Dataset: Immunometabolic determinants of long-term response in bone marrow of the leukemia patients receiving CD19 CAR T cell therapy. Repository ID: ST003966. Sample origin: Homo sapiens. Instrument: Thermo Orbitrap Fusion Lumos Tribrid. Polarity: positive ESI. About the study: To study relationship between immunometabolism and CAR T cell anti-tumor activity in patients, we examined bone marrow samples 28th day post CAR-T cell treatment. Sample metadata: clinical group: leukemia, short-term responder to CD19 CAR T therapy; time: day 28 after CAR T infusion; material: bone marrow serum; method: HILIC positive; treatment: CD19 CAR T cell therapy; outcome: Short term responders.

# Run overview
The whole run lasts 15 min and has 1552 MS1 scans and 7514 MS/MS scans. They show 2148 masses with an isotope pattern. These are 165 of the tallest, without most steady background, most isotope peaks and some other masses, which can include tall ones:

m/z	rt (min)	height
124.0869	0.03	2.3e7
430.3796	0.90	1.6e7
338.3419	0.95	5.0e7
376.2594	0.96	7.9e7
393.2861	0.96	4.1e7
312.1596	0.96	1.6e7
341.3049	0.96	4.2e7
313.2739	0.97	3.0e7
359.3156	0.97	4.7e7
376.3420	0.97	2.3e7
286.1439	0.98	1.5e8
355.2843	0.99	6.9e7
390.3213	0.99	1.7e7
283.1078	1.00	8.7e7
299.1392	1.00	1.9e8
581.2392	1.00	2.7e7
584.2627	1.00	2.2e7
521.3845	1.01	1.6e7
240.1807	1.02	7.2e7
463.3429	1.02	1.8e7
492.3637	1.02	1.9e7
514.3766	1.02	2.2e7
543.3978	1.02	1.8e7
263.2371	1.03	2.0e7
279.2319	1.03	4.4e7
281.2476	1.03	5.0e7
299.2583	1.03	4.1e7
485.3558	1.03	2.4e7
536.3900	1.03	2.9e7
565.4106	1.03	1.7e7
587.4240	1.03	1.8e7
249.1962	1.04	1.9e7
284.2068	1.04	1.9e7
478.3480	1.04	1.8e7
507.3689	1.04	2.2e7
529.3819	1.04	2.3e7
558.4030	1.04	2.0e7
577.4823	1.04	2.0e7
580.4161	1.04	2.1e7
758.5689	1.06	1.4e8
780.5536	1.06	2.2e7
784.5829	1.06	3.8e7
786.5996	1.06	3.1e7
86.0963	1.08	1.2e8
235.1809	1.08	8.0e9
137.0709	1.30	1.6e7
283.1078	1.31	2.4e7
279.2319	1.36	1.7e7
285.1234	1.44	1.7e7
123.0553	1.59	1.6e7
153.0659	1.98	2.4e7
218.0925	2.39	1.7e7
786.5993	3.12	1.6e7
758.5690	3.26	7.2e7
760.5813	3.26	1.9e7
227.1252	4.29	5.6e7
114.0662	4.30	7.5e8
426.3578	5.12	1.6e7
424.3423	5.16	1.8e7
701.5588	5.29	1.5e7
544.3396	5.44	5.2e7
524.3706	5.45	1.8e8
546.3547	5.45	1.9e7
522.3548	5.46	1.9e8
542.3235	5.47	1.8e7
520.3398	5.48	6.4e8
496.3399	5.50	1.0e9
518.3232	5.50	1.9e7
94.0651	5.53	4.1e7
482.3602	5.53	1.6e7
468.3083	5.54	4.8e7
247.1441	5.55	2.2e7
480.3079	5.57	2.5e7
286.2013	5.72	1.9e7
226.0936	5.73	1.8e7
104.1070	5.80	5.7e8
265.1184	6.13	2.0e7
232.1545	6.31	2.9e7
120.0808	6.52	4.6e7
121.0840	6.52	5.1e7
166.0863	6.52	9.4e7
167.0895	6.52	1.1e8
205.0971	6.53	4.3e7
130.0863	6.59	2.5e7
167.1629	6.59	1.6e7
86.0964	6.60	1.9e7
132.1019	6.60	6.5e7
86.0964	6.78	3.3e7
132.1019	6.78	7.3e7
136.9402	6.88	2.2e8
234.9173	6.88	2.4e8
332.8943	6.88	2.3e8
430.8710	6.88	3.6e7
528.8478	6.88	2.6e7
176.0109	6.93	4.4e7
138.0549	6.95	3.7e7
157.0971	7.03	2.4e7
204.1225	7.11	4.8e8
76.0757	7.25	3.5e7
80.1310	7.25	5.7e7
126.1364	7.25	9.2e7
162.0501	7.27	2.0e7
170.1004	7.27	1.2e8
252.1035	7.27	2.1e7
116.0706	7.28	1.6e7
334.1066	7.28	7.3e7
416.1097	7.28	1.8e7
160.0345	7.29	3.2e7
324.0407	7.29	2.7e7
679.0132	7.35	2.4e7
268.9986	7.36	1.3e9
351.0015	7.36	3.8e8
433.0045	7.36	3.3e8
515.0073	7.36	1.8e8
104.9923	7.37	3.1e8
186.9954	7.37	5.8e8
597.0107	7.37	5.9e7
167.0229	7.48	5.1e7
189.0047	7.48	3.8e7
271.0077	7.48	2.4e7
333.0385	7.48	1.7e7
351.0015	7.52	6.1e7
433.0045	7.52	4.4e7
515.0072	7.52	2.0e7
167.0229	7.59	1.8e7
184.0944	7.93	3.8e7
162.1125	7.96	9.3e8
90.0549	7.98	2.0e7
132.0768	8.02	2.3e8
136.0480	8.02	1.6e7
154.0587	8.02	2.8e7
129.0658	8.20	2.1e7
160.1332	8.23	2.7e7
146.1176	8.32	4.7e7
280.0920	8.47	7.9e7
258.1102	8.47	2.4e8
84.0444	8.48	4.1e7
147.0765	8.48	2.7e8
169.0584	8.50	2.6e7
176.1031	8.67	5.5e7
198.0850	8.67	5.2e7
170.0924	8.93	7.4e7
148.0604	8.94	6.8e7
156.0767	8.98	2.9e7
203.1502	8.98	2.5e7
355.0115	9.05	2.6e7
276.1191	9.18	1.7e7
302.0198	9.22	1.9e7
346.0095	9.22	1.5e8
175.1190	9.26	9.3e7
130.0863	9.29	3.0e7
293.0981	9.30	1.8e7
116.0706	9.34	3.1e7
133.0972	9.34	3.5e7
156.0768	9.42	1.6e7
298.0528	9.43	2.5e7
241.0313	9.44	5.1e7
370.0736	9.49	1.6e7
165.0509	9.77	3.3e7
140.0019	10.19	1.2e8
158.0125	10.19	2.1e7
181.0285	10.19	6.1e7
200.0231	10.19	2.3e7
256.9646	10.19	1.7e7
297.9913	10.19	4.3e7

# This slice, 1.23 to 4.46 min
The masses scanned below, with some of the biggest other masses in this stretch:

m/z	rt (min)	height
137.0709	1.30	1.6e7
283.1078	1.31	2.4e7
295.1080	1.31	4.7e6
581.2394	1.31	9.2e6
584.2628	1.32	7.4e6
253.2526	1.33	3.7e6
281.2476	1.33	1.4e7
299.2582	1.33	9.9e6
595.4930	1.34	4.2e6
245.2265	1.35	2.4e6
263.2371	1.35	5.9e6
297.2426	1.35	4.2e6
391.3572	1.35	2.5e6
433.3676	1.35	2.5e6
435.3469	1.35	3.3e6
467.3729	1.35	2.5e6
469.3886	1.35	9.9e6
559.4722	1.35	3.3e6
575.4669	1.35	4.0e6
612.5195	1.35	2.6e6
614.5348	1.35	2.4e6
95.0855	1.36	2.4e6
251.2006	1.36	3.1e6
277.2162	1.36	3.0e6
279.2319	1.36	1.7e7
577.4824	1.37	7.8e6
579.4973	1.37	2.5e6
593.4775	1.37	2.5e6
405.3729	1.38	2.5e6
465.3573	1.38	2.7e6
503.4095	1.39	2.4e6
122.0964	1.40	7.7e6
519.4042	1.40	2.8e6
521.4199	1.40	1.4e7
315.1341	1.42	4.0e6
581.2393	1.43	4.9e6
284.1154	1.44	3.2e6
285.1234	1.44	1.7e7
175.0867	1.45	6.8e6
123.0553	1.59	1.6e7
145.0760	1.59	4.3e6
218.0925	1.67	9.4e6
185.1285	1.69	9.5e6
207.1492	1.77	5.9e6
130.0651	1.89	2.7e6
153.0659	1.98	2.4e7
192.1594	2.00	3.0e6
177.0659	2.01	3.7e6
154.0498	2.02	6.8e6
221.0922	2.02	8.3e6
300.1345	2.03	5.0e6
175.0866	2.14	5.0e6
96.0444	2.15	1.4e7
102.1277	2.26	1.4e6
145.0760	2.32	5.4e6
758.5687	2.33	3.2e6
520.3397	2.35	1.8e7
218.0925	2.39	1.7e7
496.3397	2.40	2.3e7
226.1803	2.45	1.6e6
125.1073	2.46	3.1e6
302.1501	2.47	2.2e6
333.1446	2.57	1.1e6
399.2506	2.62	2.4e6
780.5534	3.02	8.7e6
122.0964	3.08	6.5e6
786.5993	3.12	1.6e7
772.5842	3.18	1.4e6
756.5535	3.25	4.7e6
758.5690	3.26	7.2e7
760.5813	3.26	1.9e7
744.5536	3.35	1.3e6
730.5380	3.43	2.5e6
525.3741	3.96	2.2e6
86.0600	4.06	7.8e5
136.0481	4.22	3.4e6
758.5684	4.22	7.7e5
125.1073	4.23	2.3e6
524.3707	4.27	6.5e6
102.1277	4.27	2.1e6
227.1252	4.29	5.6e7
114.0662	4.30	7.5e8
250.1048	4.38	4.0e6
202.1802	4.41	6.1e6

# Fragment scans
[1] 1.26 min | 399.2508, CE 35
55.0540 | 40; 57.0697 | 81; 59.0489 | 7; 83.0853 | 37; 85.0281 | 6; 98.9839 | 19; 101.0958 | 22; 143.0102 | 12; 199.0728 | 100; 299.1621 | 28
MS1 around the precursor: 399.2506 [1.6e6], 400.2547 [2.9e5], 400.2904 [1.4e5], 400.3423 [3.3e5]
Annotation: Tentatively Tri(butoxyethyl)phosphate, CCCCOCCOP(=O)(OCCOCCCC)OCCOCCCC (C18H39O7P, [M+H]+). Likely class: Organic phosphoric acids and derivatives.
Chance of each structure for C18H39O7P [M+H]+: 0.55 Tri(butoxyethyl)phosphate, CCCCOCCOP(=O)(OCCOCCCC)OCCOCCCC; 0.45 not listed
Annotated peaks: 55.0540 C4H7+; 57.0697 C4H9+; 59.0489 C3H7O+; 83.0853 C6H11+; 85.0281 C4H5O2+; 98.9839 H4O4P+; 101.0958 C6H13O+; 143.0102 C2H8O5P+; 199.0728 C6H16O5P+

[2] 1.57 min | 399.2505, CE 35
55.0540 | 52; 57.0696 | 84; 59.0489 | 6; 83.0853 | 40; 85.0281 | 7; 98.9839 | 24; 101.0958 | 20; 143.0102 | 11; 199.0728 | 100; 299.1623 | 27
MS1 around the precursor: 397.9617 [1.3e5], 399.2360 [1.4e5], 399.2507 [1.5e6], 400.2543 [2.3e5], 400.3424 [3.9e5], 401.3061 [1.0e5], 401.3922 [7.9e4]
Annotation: Tentatively Tri(butoxyethyl)phosphate, CCCCOCCOP(=O)(OCCOCCCC)OCCOCCCC (C18H39O7P, [M+H]+).
Chance of each structure for C18H39O7P [M+H]+: 0.54 Tri(butoxyethyl)phosphate, CCCCOCCOP(=O)(OCCOCCCC)OCCOCCCC; 0.46 not listed
Annotated peaks: 55.0540 C4H7+; 57.0696 C4H9+; 59.0489 C3H7O+; 83.0853 C6H11+; 85.0281 C4H5O2+; 98.9839 H4O4P+; 101.0958 C6H13O+; 143.0102 C2H8O5P+; 199.0728 C6H16O5P+

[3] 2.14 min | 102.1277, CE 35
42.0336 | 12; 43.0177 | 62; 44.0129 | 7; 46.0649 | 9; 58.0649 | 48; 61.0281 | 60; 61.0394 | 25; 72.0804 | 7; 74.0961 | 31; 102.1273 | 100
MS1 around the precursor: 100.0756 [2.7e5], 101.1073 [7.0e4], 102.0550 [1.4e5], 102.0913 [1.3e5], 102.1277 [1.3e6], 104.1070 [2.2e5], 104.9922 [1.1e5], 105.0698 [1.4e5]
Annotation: The ion is C6H16N+.

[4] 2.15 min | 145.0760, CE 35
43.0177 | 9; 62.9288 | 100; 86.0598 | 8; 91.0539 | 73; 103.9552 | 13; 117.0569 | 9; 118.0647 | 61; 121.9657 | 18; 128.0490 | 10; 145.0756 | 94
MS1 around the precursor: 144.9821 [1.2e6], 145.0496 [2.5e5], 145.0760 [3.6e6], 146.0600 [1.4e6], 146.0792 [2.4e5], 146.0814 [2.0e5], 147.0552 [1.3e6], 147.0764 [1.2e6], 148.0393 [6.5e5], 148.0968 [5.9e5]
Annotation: C9H9N2+; most likely C9H8N2 as [M+H]+. No structure assigned.
Chance of each structure for C9H8N2 [M+H]+: 0.25 3-Aminoquinoline, Nc1cnc2ccccc2c1; 0.06 5-aminoisoquinoline, Nc1cccc2cnccc12; 0.69 not listed
Annotated peaks: 91.0539 C7H7+ (loss of C2H2N2); 118.0647 C8H8N+ (loss of HCN); 128.0490 C9H6N+ (loss of NH3); 145.0756 precursor

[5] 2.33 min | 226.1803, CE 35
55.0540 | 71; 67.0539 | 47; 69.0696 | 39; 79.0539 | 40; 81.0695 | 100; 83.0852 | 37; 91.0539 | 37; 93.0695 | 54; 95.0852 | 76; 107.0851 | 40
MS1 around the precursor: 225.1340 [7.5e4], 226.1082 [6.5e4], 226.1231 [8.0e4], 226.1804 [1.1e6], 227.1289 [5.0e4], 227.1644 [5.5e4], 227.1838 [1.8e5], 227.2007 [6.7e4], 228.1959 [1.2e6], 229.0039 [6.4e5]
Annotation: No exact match. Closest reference: FA 13:1;O2 ([M+H-H2O]+ 227.1642), shifted by -0.9840 (+HN -O). Ion formula C13H24NO2+. The scaffold is a hypothesis.
Annotated peaks: 55.0540 C4H7+; 67.0539 C5H7+; 69.0696 C5H9+; 79.0539 C6H7+; 81.0695 C6H9+; 83.0852 C6H11+; 93.0695 C7H9+; 95.0852 C7H11+; 107.0851 C8H11+

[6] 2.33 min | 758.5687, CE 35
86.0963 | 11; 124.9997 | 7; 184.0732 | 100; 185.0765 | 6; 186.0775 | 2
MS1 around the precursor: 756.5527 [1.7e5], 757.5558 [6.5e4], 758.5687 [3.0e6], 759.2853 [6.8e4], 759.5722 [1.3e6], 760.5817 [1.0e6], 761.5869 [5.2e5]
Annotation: Lipid: PC 34:2 (C42H80NO8P, [M+H]+).
Annotated peaks: 86.0963 C5H12N+; 124.9997 C2H6O4P+; 184.0732 C5H15NO4P+

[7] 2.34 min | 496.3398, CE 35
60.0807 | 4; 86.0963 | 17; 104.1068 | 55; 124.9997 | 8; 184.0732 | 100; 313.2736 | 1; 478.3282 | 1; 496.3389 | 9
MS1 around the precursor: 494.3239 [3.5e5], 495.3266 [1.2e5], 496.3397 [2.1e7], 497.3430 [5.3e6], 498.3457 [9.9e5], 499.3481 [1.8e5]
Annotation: LPC 16:0, C24H50NO7P, [M+H]+; lysophosphatidylcholine by its class-specific fragments.
Annotated peaks: 86.0963 C5H12N+; 104.1068 C5H14NO+; 124.9997 C2H6O4P+; 184.0732 C5H15NO4P+; 496.3389 precursor

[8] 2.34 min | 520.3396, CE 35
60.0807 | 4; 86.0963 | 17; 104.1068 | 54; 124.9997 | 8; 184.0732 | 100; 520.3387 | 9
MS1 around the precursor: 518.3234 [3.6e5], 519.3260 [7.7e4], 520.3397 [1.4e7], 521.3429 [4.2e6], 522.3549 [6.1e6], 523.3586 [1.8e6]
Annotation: [M+H]+ of LPC 18:2, C26H50NO7P (rule-based lipid annotation). Double-bond position and branching are not determined.
Annotated peaks: 60.0807 C3H10N+; 86.0963 C5H12N+; 104.1068 C5H14NO+; 124.9997 C2H6O4P+; 184.0732 C5H15NO4P+; 520.3387 precursor

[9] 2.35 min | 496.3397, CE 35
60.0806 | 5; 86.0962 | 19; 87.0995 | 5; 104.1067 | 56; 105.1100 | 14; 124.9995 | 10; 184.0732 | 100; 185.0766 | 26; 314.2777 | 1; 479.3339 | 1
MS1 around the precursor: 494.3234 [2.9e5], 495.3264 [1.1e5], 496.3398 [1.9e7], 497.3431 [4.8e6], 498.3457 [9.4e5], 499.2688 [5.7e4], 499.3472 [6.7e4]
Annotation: [M+H]+ of LPC 16:0, C24H50NO7P (rule-based lipid annotation).
Annotated peaks: 60.0806 C3H10N+; 86.0962 C5H12N+; 104.1067 C5H14NO+; 124.9995 C2H6O4P+; 184.0732 C5H15NO4P+

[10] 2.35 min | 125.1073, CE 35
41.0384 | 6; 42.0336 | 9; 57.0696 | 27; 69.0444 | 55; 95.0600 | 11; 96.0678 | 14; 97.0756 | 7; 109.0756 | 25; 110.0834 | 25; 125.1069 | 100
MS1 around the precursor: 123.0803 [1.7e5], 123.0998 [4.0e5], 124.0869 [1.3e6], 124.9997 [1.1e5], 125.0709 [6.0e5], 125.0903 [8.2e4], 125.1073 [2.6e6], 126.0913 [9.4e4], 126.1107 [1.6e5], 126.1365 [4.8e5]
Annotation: The ion is C7H13N2+. Likely class: Azoles.
Annotated peaks: 41.0384 C3H5+ (loss of C4H8N2); 42.0336 C2H4N+ (loss of C5H9N); 57.0696 C4H9+ (loss of C3H4N2); 69.0444 C3H5N2+ (loss of C4H8); 95.0600 C5H7N2+ (loss of C2H6); 97.0756 C5H9N2+ (loss of C2H4); 109.0756 C6H9N2+ (loss of CH4); 125.1069 precursor

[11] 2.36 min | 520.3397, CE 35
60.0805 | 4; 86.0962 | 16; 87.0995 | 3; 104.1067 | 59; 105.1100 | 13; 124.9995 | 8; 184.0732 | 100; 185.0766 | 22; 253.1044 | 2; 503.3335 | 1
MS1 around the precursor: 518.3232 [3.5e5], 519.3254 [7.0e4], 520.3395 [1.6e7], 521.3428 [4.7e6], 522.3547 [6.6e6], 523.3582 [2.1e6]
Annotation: Fragments are those of a lysophosphatidylcholine. Mass fits LPC 18:2, C26H50NO7P, as [M+H]+. The chain is known only by its carbons and double bonds.
Annotated peaks: 60.0805 C3H10N+; 86.0962 C5H12N+; 104.1067 C5H14NO+; 124.9995 C2H6O4P+; 184.0732 C5H15NO4P+

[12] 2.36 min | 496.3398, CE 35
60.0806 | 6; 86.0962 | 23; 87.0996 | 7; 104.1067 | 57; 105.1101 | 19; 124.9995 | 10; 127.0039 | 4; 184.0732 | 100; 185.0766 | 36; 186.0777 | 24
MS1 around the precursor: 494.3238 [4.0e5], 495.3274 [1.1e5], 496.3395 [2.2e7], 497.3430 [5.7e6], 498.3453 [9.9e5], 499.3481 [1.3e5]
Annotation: [M+H]+ of LPC 16:0, C24H50NO7P (rule-based lipid annotation).
Annotated peaks: 60.0806 C3H10N+; 86.0962 C5H12N+; 104.1067 C5H14NO+; 124.9995 C2H6O4P+; 184.0732 C5H15NO4P+

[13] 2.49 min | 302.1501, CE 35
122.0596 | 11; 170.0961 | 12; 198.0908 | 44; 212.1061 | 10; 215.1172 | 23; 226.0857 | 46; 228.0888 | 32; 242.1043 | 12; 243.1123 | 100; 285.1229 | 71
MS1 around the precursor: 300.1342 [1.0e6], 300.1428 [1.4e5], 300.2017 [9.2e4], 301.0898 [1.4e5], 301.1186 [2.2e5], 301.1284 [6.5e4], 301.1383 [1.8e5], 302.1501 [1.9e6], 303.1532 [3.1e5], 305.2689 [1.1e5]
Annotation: Tentatively trp-pro, NC(Cc1c[nH]c2ccccc12)C(=O)N1CCCC1C(=O)O or a related isomer (C16H19N3O3, [M+H]+). This spectrum alone may not be enough to confirm it.
Annotated peaks: 122.0596 C7H8NO+; 170.0961 C12H12N+; 198.0908 C13H12NO+; 212.1061 C14H14NO+ (loss of C2H6N2O2); 215.1172 C13H15N2O+ (loss of C3H5NO2); 226.0857 C14H12NO2+ (loss of C2H8N2O); 228.0888 C13H12N2O2+•; 242.1043 C14H14N2O2+•; 243.1123 C14H15N2O2+ (loss of C2H5NO); 285.1229 C16H17N2O3+ (loss of NH3)

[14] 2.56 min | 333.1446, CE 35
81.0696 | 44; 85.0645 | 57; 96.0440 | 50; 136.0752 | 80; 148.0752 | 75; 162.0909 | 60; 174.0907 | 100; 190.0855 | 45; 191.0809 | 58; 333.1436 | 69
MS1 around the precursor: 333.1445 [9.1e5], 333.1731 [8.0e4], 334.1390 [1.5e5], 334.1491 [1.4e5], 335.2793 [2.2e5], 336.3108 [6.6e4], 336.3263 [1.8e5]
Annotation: Formula C17H20N2O5 ([M+H]+), rings plus double bonds: 9. No structure assigned.
Annotated peaks: 81.0696 C6H9+; 85.0645 C5H9O+; 96.0440 C5H6NO+; 136.0752 C8H10NO+; 148.0752 C9H10NO+; 162.0909 C10H12NO+; 174.0907 C11H12NO+; 190.0855 C11H12NO2+; 191.0809 C10H11N2O2+; 333.1436 precursor

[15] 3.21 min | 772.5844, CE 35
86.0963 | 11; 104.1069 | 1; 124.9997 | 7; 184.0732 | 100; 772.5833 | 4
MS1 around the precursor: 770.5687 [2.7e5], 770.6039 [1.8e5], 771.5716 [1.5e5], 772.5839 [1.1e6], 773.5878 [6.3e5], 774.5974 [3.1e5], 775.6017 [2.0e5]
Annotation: C43H83NO8P+; most likely C43H82NO8P as [M+H]+. No structure assigned. Likely class: Glycerophospholipids.
Annotated peaks: 86.0963 C5H12N+; 124.9997 C2H6O4P+; 184.0732 C5H15NO4P+; 772.5833 precursor

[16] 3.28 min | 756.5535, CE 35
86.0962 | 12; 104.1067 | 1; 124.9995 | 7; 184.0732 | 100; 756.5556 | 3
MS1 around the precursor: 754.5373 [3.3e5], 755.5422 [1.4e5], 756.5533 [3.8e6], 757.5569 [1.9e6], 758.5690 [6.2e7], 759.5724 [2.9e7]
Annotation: C42H79NO8P+; most likely C42H78NO8P as [M+H]+. No structure assigned. Likely class: Glycerophospholipids.
Annotated peaks: 86.0962 C5H12N+; 124.9995 C2H6O4P+; 184.0732 C5H15NO4P+; 756.5556 precursor

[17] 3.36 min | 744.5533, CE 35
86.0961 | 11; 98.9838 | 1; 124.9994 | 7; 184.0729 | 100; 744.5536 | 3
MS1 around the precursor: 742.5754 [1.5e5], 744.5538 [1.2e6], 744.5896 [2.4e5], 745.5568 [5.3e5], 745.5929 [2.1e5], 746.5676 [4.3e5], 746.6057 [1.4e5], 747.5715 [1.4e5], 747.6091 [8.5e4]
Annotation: C41H79NO8P+; most likely C41H78NO8P as [M+H]+. No structure assigned. Likely class: Glycerophospholipids.
Annotated peaks: 86.0961 C5H12N+; 124.9994 C2H6O4P+; 184.0729 C5H15NO4P+; 744.5536 precursor

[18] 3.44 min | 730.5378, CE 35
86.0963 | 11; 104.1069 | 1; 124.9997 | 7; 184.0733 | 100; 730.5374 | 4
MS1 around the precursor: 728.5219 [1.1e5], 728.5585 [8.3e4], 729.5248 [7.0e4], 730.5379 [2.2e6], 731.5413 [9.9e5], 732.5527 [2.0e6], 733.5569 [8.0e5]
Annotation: The ion is C40H77NO8P+. Likely class: Glycerophospholipids.
Annotated peaks: 86.0963 C5H12N+; 124.9997 C2H6O4P+; 184.0733 C5H15NO4P+; 730.5374 precursor

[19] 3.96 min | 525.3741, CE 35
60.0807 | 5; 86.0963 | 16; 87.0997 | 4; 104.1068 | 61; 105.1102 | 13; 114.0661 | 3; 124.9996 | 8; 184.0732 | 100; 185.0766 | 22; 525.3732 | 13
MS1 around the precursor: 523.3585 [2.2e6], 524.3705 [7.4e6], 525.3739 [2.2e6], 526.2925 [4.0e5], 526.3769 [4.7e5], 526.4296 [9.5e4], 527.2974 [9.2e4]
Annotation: The ion is C26H55NO7P+. Likely class: Glycerophospholipids. What was isolated is the M+1 isotope of that ion.

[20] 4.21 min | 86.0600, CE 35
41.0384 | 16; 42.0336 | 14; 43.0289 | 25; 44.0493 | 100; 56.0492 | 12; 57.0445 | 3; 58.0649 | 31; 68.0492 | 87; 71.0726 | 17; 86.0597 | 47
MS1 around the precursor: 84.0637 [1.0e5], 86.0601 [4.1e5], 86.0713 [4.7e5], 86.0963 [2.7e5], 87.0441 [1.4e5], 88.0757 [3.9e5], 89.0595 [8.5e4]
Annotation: C4H8NO+; most likely C4H7NO as [M+H]+. No structure assigned. The spectrum may be mixed.
Annotated peaks: 41.0384 C3H5+ (loss of CH3NO); 42.0336 C2H4N+ (loss of C2H4O); 44.0493 C2H6N+ (loss of C2H2O); 56.0492 C3H6N+ (loss of CH2O); 58.0649 C3H8N+ (loss of CO); 68.0492 C4H6N+ (loss of H2O); 86.0597 precursor

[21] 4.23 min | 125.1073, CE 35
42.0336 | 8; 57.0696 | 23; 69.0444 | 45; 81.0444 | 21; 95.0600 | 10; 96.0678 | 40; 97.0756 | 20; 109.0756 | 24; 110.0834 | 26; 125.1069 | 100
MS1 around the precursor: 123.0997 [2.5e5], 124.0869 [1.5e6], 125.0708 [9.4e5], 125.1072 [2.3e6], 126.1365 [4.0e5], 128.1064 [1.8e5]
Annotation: The ion is C7H13N2+. Likely class: Azoles.
Annotated peaks: 42.0336 C2H4N+ (loss of C5H9N); 57.0696 C4H9+ (loss of C3H4N2); 69.0444 C3H5N2+ (loss of C4H8); 81.0444 C4H5N2+ (loss of C3H8); 95.0600 C5H7N2+ (loss of C2H6); 97.0756 C5H9N2+ (loss of C2H4); 109.0756 C6H9N2+ (loss of CH4); 125.1069 precursor

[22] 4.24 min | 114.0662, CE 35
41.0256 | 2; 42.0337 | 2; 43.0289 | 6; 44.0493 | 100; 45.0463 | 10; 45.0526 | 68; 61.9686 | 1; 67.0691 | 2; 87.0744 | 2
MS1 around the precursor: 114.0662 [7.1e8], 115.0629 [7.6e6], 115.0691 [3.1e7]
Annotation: The ion is C4H8N3O+. May be an in-source fragment.
Annotated peaks: 44.0493 C2H6N+ (loss of C2H2N2O)

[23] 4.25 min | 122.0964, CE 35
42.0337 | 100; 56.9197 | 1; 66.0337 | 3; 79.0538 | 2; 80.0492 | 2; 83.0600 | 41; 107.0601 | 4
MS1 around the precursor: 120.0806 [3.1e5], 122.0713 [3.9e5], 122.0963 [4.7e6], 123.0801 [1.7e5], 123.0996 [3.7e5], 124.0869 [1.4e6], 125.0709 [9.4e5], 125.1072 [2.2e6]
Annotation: C8H12N+; most likely C8H11N as [M+H]+. No structure assigned.
Chance of each structure for C8H11N [M+H]+: 0.09 Phenethylamine, NCCc1ccccc1; 0.04 2,6-Xylidine, Cc1cccc(C)c1N; 0.87 not listed
Annotated peaks: 42.0337 C2H4N+ (loss of C6H8)

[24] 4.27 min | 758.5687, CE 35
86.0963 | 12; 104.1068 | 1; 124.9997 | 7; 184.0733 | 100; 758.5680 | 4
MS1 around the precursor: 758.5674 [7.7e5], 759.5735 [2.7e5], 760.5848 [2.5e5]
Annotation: [M+H]+ of PC 34:2, C42H80NO8P.
Annotated peaks: 86.0963 C5H12N+; 124.9997 C2H6O4P+; 184.0733 C5H15NO4P+; 758.5680 precursor

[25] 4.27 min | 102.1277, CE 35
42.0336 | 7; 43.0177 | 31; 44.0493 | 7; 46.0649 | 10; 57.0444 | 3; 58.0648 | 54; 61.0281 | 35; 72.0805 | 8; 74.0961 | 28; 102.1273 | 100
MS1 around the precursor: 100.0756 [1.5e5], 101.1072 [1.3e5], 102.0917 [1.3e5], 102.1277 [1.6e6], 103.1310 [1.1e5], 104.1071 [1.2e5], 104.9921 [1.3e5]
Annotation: C6H16N+; most likely C6H15N as [M+H]+. No structure assigned. Likely class: Organonitrogen compounds.
Chance of each structure for C6H15N [M+H]+: 0.62 Triethylamine, CCN(CC)CC; 0.38 not listed
Annotated peaks: 44.0493 C2H6N+ (loss of C4H10); 46.0649 C2H8N+ (loss of C4H8); 58.0648 C3H8N+ (loss of C3H8); 72.0805 C4H10N+ (loss of C2H6); 74.0961 C4H12N+ (loss of C2H4); 102.1273 precursor

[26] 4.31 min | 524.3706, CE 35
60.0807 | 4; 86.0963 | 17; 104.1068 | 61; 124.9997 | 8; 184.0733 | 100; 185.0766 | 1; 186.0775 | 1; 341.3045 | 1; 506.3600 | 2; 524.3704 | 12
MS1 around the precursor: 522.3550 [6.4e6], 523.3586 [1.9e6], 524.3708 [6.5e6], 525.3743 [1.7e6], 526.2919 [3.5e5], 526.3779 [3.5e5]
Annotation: lysophosphatidylcholine; LPC 18:0; C26H54NO7P; [M+H]+.
Annotated peaks: 60.0807 C3H10N+; 86.0963 C5H12N+; 104.1068 C5H14NO+; 124.9997 C2H6O4P+; 184.0733 C5H15NO4P+; 524.3704 precursor

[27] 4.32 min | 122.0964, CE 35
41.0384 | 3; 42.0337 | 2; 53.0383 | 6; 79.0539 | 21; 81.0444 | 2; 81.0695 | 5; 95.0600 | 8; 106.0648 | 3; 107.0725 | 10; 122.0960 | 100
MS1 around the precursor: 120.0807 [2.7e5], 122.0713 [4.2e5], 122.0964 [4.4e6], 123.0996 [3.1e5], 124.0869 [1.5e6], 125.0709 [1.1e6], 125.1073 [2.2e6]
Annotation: C8H12N+; most likely C8H11N as [M+H]+. No structure assigned. Likely class: Pyridines and derivatives.
Chance of each structure for C8H11N [M+H]+: 0.38 2,4,6-Trimethylpyridine, Cc1cc(C)nc(C)c1; 0.15 2,3,6-trimethylpyridine, Cc1ccc(C)c(C)n1; 0.47 not listed
Annotated peaks: 41.0384 C3H5+ (loss of C5H7N); 42.0337 C2H4N+ (loss of C6H8); 53.0383 C4H5+ (loss of C4H7N); 79.0539 C6H7+ (loss of C2H5N); 81.0695 C6H9+ (loss of C2H3N); 106.0648 C7H8N+ (loss of CH4); 107.0725 C7H9N+•; 122.0960 precursor

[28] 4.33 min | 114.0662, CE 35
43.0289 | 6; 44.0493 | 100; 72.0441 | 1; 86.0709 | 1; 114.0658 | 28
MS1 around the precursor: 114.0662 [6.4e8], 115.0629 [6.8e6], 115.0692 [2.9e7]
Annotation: The ion is C4H8N3O+. May be an in-source fragment.
Annotated peaks: 44.0493 C2H6N+ (loss of C2H2N2O); 114.0658 precursor

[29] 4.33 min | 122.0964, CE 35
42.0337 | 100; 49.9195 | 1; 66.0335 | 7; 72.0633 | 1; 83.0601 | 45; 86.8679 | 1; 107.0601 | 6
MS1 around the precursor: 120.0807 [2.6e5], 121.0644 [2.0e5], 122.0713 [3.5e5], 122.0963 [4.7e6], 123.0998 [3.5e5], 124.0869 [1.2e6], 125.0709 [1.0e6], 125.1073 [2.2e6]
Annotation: C8H12N+; most likely C8H11N as [M+H]+. No structure assigned.
Chance of each structure for C8H11N [M+H]+: 0.09 Phenethylamine, NCCc1ccccc1; 0.04 2,6-Xylidine, Cc1cccc(C)c1N; 0.87 not listed
Annotated peaks: 42.0337 C2H4N+ (loss of C6H8); 66.0335 C4H4N+ (loss of C4H8)

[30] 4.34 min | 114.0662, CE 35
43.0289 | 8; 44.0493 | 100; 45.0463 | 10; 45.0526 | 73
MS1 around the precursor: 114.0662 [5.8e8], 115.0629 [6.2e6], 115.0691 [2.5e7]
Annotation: The ion is C4H8N3O+. May be an in-source fragment.
Annotated peaks: 44.0493 C2H6N+ (loss of C2H2N2O)

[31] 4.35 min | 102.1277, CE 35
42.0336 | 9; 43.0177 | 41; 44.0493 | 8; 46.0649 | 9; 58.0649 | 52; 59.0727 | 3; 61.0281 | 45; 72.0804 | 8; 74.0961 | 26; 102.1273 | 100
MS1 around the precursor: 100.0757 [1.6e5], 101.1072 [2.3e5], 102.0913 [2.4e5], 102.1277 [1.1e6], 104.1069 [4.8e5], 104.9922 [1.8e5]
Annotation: C6H16N+; most likely C6H15N as [M+H]+. No structure assigned. Likely class: Organonitrogen compounds.
Chance of each structure for C6H15N [M+H]+: 0.62 Triethylamine, CCN(CC)CC; 0.38 not listed
Annotated peaks: 44.0493 C2H6N+ (loss of C4H10); 46.0649 C2H8N+ (loss of C4H8); 58.0649 C3H8N+ (loss of C3H8); 72.0804 C4H10N+ (loss of C2H6); 74.0961 C4H12N+ (loss of C2H4); 102.1273 precursor

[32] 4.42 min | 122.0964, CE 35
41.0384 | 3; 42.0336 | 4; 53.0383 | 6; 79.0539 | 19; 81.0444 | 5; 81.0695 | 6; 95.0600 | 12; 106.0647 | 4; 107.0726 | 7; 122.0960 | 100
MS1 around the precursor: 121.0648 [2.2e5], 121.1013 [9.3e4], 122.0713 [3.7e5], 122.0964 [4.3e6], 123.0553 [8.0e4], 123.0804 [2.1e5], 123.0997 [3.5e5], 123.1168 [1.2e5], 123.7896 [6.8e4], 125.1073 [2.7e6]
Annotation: C8H12N+; most likely C8H11N as [M+H]+. No structure assigned. Likely class: Pyridines and derivatives.
Chance of each structure for C8H11N [M+H]+: 0.38 2,4,6-Trimethylpyridine, Cc1cc(C)nc(C)c1; 0.15 2,3,6-trimethylpyridine, Cc1ccc(C)c(C)n1; 0.47 not listed
Annotated peaks: 41.0384 C3H5+ (loss of C5H7N); 42.0336 C2H4N+ (loss of C6H8); 53.0383 C4H5+ (loss of C4H7N); 79.0539 C6H7+ (loss of C2H5N); 81.0695 C6H9+ (loss of C2H3N); 106.0647 C7H8N+ (loss of CH4); 107.0726 C7H9N+•; 122.0960 precursor

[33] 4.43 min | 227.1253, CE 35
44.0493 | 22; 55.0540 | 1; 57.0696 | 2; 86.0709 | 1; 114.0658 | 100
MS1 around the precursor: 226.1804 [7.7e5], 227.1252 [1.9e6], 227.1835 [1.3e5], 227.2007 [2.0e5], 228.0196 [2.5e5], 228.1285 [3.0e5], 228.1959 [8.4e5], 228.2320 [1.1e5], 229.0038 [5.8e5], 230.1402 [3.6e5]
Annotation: Appears at about the same time as scan 22, and the two masses fit one molecule, C4H7N3O, as [M+H]+ there and [2M+H]+ here. That would make the ion C8H15N6O2+.
Annotated peaks: 44.0493 C2H6N+; 114.0658 C4H8N3O+

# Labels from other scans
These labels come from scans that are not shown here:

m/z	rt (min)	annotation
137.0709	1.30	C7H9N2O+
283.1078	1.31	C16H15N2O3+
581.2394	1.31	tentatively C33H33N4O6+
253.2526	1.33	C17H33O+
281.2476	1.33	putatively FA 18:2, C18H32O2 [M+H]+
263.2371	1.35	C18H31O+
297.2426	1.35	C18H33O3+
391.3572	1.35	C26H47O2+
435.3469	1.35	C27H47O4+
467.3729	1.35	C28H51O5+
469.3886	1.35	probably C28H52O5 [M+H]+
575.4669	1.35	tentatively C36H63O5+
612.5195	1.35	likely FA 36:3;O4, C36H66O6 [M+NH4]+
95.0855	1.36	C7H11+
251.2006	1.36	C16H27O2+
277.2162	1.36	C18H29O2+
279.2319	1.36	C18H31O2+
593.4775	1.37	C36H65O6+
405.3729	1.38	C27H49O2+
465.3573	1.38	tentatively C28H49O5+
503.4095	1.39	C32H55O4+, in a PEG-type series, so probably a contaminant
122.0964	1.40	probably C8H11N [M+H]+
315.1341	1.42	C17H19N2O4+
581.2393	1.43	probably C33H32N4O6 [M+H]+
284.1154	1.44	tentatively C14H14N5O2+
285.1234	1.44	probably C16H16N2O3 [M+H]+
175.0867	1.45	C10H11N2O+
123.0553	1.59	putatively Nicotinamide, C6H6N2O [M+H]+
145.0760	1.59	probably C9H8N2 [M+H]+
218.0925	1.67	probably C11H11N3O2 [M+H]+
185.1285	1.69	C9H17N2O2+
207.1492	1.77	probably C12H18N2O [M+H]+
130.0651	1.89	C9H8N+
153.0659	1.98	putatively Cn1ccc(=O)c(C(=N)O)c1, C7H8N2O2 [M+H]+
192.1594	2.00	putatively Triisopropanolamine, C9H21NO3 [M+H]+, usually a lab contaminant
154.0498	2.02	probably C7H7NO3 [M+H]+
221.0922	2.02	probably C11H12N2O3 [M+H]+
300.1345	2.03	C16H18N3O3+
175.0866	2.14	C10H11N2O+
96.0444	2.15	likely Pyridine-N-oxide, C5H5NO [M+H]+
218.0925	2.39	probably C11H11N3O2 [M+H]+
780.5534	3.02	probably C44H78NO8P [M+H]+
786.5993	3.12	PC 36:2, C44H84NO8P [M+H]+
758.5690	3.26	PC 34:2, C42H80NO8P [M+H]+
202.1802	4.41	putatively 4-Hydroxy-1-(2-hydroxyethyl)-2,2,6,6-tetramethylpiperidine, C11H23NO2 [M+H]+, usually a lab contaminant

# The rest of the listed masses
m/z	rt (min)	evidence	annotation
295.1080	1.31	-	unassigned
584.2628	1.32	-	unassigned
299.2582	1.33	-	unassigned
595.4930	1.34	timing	probably [M+H]+ of the molecule that gives 612.5195 (likely FA 36:3;O4)
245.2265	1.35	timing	probably [M+H-2H2O]+ of the molecule that gives 281.2476 (putatively FA 18:2)
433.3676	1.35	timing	probably [M+H-2H2O]+ of the molecule that gives 469.3886 (C28H52O5)
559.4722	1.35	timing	probably [M+H-2H2O]+ of the molecule that gives 612.5195 (likely FA 36:3;O4)
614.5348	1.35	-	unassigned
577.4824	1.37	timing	probably [M+H-H2O]+ of the molecule that gives 612.5195 (likely FA 36:3;O4)
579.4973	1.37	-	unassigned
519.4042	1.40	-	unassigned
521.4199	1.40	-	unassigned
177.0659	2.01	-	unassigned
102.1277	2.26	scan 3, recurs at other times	probably C6H16N+ (perhaps background, or a peak's tail)
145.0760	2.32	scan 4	probably C9H8N2 [M+H]+
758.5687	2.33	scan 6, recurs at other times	PC 34:2, C42H80NO8P [M+H]+ (perhaps background, or a peak's tail)
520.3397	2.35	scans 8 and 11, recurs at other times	LPC 18:2, C26H50NO7P [M+H]+ (perhaps background, or a peak's tail)
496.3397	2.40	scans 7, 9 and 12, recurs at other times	LPC 16:0, C24H50NO7P [M+H]+ (perhaps background, or a peak's tail)
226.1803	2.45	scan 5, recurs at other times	C13H24NO2+ (perhaps background, or a peak's tail)
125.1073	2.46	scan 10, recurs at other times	C7H13N2+ (perhaps background, or a peak's tail)
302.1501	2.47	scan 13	tentatively trp-pro or an isomer, C16H19N3O3 [M+H]+
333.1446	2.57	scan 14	probably C17H20N2O5 [M+H]+
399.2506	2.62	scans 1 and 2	tentatively Tri(butoxyethyl)phosphate, C18H39O7P [M+H]+, usually a lab contaminant
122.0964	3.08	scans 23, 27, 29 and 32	probably C8H11N [M+H]+
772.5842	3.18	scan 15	probably C43H82NO8P [M+H]+
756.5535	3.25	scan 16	probably C42H78NO8P [M+H]+
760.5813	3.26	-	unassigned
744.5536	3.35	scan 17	probably C41H78NO8P [M+H]+
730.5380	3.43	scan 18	C40H77NO8P+
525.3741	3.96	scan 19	perhaps an isotope peak of C26H55NO7P+
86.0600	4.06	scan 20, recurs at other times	probably C4H7NO [M+H]+ (the spectrum may be mixed) (perhaps background, or a peak's tail)
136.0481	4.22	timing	probably [M+Na]+ of the molecule that gives 114.0662 (C4H7N3O)
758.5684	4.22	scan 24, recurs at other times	PC 34:2, C42H80NO8P [M+H]+ (perhaps background, or a peak's tail)
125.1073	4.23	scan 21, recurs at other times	C7H13N2+ (perhaps background, or a peak's tail)
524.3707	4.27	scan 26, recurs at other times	LPC 18:0, C26H54NO7P [M+H]+ (perhaps background, or a peak's tail)
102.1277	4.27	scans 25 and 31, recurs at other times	probably C6H15N [M+H]+ (perhaps background, or a peak's tail)
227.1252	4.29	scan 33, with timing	probably [2M+H]+ of the molecule that gives 114.0662 (C4H7N3O)
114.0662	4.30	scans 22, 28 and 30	C4H8N3O+, which with 136.0481 and 227.1252 fits [M+H]+ of C4H7N3O
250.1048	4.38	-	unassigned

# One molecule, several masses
- At 1.33 min, 2 masses probably come from one molecule, putatively FA 18:2 (C18H32O2): 281.2476 [M+H]+ and 245.2265 [M+H-2H2O]+.
- At 1.35 min, 4 masses probably come from one molecule, likely FA 36:3;O4 (C36H66O6): 612.5195 [M+NH4]+, 595.4930 [M+H]+, 577.4824 [M+H-H2O]+ and 559.4722 [M+H-2H2O]+.
- At 1.35 min, 2 masses probably come from one molecule, C28H52O5: 469.3886 [M+H]+ and 433.3676 [M+H-2H2O]+.
- At 4.30 min, 3 masses probably come from one molecule, C4H7N3O: 114.0662 [M+H]+, 136.0481 [M+Na]+ and 227.1252 [2M+H]+.